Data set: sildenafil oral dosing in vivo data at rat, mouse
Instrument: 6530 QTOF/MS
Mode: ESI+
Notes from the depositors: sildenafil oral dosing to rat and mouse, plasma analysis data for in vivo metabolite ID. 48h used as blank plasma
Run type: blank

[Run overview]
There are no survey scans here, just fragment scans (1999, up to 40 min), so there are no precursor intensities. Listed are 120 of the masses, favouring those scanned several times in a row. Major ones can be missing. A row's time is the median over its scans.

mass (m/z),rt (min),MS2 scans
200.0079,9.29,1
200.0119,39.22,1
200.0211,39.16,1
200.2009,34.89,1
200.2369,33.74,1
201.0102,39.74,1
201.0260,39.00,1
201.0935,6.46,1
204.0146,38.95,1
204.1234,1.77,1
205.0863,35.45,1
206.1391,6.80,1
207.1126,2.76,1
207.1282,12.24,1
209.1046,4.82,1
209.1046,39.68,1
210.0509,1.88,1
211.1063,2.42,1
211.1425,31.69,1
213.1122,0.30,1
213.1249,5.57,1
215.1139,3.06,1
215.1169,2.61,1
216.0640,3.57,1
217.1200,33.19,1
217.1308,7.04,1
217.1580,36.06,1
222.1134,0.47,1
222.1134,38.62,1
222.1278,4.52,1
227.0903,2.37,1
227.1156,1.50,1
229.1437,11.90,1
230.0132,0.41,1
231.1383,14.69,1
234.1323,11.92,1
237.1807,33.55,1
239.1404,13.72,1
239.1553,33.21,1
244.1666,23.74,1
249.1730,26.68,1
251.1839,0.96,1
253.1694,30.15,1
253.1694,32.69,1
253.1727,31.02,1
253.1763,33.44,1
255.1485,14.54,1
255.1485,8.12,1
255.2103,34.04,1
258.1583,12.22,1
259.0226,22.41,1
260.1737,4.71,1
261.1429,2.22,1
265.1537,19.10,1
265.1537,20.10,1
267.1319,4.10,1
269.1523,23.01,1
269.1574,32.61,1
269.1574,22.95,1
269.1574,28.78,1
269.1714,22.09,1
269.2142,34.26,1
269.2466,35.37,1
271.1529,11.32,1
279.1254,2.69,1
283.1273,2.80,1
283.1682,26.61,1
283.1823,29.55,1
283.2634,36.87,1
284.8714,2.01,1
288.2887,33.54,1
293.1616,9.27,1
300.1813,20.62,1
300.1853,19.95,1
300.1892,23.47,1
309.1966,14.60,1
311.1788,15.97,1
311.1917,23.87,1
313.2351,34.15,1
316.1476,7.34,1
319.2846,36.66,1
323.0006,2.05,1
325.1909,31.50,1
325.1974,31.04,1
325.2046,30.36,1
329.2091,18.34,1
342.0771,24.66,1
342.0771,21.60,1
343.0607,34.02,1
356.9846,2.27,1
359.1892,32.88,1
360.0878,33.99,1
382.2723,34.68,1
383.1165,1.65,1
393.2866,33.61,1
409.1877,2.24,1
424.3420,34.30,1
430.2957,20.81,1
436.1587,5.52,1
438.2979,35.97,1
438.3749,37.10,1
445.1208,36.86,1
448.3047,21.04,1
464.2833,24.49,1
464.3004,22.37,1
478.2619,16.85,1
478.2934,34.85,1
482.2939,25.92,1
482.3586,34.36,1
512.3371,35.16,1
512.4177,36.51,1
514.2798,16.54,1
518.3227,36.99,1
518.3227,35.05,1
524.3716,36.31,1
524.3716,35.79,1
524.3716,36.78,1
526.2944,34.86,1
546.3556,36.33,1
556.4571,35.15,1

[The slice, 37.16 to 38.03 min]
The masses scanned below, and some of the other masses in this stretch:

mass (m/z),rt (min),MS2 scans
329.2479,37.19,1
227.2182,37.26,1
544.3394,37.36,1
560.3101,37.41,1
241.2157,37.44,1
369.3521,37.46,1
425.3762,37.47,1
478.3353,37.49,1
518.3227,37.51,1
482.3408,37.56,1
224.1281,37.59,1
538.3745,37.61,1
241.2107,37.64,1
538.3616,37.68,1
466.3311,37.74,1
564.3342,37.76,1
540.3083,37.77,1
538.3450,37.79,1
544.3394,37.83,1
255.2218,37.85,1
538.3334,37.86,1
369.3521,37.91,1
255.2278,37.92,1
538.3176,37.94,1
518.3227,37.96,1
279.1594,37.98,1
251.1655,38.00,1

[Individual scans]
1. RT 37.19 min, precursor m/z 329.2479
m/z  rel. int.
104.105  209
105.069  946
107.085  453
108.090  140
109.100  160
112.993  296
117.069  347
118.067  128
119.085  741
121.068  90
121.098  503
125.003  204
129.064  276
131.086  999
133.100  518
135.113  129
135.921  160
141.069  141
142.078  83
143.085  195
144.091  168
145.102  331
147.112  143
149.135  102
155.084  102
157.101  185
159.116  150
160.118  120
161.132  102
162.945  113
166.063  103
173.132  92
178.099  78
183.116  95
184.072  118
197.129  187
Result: Composition C22H33O2+; not identified further.

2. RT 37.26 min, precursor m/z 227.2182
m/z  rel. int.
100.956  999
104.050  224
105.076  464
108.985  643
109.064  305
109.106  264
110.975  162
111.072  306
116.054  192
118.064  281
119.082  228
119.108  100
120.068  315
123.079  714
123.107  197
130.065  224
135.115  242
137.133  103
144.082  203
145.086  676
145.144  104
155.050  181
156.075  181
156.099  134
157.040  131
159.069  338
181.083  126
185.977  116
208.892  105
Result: No formula scored well. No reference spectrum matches.

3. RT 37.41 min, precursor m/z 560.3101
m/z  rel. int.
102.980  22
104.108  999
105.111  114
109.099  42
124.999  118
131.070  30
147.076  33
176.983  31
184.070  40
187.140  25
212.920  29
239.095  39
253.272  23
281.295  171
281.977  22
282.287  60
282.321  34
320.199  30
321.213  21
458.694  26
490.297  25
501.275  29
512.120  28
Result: A weak lead: LPC 18:1, C26H52NO7P, [M+K]+.

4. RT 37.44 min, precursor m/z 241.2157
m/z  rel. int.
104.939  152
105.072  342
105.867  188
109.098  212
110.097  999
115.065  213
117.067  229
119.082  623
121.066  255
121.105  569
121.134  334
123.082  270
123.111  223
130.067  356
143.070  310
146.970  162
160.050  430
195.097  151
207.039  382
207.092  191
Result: No formula scored well. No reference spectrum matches.

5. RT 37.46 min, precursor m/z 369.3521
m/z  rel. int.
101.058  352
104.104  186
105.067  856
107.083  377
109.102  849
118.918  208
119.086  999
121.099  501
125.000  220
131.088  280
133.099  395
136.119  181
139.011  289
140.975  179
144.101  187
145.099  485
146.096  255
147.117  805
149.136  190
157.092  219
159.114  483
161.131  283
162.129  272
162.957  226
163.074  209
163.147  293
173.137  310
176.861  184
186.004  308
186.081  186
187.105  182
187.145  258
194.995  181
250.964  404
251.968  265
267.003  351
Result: Tentative composition C27H45+. Some main peaks are unassigned, so the spectrum may be mixed.

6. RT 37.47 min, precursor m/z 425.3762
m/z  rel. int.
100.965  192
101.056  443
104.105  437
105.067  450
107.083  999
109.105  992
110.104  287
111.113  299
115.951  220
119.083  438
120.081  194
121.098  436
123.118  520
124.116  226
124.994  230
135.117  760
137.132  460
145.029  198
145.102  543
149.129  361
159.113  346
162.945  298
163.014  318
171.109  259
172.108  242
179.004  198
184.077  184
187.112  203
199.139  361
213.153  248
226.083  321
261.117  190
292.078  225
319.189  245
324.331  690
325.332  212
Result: Fragments with one fitting formula: 172.108 C7H14N3O2+, 159.113 C7H15N2O2+, 135.117 C10H15+, 120.081 C8H10N+. No formula scored well. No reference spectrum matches.

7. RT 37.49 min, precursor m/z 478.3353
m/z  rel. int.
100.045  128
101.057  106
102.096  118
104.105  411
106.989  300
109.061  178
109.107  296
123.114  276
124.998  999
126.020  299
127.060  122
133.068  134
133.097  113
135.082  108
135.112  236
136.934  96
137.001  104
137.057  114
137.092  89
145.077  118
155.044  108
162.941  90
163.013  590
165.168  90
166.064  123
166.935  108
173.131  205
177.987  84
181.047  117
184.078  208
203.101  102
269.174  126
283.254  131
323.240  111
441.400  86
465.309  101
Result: Fragments with one fitting formula: 133.097 C5H13N2O2+. No formula scored well. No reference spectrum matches.

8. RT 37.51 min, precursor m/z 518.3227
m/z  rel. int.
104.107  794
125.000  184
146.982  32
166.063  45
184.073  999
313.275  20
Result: C26H49NO7P+; most likely C26H48NO7P as [M+H]+. No structure assigned. Likely class: Glycerophospholipids.

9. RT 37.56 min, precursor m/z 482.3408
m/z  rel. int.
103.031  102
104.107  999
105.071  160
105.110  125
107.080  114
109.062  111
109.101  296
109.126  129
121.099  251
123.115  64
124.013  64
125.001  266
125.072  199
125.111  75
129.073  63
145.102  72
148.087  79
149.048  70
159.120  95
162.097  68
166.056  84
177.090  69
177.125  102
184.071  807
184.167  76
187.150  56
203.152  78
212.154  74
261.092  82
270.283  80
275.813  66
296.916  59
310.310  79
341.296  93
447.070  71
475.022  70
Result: Fragments with one fitting formula: 148.087 C8H10N3+, 145.102 C11H13+, 109.101 C8H13+, 104.107 C5H14NO+. No formula scored well. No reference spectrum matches.

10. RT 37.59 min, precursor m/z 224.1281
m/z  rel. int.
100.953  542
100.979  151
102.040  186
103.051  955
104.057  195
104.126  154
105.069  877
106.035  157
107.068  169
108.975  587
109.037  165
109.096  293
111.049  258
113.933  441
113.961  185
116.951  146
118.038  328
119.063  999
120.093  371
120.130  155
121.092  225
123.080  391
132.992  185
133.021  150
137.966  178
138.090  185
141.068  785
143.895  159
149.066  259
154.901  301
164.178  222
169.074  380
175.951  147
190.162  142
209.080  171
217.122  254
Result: Tentative composition C12H18NO3+. Some main peaks are unassigned, so the spectrum may be mixed.

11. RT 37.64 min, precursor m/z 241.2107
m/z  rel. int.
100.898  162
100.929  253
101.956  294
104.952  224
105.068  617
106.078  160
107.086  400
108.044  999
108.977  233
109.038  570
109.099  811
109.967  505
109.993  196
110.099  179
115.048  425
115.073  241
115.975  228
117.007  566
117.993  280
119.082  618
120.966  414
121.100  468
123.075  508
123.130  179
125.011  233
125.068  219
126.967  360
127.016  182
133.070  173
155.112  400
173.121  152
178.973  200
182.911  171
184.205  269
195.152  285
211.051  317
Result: No formula scored well. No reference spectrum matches.

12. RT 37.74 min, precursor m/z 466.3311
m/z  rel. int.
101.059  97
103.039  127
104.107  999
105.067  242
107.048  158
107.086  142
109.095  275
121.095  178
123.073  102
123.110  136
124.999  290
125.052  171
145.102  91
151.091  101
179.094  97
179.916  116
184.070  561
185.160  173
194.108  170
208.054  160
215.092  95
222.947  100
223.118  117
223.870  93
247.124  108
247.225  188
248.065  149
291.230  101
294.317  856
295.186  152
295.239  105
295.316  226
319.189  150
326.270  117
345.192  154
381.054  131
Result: Tentative composition C23H49NO6P+. This scan alone may not settle the call.

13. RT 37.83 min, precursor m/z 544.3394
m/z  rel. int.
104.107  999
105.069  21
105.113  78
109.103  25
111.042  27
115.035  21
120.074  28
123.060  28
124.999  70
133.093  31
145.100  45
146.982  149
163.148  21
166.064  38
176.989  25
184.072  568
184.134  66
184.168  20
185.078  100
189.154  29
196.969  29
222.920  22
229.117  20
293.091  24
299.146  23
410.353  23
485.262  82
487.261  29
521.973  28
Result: Fragments with one fitting formula: 105.113 C3H13N4+, 104.107 C5H14NO+. No formula scored well. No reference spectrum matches.

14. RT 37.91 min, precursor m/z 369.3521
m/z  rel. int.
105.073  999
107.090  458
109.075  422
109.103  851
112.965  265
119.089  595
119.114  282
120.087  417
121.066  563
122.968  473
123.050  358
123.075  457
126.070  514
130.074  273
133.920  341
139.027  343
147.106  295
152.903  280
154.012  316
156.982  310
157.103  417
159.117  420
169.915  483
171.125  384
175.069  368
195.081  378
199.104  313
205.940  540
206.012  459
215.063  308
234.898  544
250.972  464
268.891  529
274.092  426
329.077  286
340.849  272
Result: Fragments with one fitting formula: 159.117 C12H15+. No formula scored well. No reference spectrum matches.

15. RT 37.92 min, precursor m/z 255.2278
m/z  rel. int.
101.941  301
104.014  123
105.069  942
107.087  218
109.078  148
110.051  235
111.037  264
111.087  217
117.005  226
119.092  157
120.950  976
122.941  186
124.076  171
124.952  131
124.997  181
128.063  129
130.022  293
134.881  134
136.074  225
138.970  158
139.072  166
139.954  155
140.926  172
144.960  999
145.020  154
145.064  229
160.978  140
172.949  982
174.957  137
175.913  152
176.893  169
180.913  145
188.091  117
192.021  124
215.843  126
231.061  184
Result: No formula scored well. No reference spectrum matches.

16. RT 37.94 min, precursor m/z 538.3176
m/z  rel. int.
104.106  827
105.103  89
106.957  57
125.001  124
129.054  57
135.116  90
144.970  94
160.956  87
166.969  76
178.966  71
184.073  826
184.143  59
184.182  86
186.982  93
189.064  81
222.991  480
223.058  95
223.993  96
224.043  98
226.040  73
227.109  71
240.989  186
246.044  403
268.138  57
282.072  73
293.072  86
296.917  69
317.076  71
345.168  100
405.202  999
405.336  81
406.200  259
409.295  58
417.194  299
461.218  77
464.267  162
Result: Fragments with one fitting formula: 135.116 C10H15+, 129.054 C6H9O3+. No formula scored well. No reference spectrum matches.

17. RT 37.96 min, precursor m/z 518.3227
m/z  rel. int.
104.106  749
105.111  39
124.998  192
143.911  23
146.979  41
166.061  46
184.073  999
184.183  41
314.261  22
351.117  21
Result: Tentative composition C24H50NNaO7P+. Likely class: Glycerophospholipids. This ion alone may not settle the call.

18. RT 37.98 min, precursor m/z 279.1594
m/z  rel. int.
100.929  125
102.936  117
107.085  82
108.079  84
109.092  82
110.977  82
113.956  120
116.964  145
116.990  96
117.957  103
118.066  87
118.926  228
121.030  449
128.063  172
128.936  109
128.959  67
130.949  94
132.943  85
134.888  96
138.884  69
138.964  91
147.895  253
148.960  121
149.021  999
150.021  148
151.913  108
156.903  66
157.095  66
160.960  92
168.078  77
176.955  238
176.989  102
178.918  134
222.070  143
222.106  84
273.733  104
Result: Fragments with one fitting formula: 107.085 C8H11+. No formula scored well. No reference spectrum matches.

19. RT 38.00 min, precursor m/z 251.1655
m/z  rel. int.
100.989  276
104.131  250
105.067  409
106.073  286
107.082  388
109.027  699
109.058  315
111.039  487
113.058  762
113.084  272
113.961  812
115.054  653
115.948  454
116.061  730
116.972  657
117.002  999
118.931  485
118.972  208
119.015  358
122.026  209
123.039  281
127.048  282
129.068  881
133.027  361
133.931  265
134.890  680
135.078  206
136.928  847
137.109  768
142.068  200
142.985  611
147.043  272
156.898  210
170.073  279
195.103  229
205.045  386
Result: Precursor loses C4H8 to 195.103. No formula scored well. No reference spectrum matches.

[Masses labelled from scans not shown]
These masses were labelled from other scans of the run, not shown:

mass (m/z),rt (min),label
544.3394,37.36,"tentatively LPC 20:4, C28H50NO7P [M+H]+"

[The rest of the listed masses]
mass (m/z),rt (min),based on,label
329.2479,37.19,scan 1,C22H33O2+
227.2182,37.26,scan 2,no label
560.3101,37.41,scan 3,"tentatively LPC 18:1, C26H52NO7P [M+K]+"
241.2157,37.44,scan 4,no label
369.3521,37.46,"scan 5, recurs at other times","tentatively C27H45+ (the spectrum may be mixed) (perhaps background, or a peak's tail)"
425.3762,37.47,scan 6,no label
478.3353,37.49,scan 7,no label
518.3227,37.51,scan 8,probably C26H48NO7P [M+H]+
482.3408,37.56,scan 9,no label
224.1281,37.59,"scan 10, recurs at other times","tentatively C12H18NO3+ (the spectrum may be mixed) (perhaps background, or a peak's tail)"
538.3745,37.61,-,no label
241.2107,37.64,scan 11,no label
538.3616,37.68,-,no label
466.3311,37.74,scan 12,tentatively C23H49NO6P+
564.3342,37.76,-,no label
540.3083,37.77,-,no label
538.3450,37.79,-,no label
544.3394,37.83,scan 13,no label
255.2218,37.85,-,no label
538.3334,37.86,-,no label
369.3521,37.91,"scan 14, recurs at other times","no label (perhaps background, or a peak's tail)"
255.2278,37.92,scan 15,no label
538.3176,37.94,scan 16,no label
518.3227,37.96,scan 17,tentatively C24H50NNaO7P+
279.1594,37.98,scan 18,no label
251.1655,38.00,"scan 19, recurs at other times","no label (perhaps background, or a peak's tail)"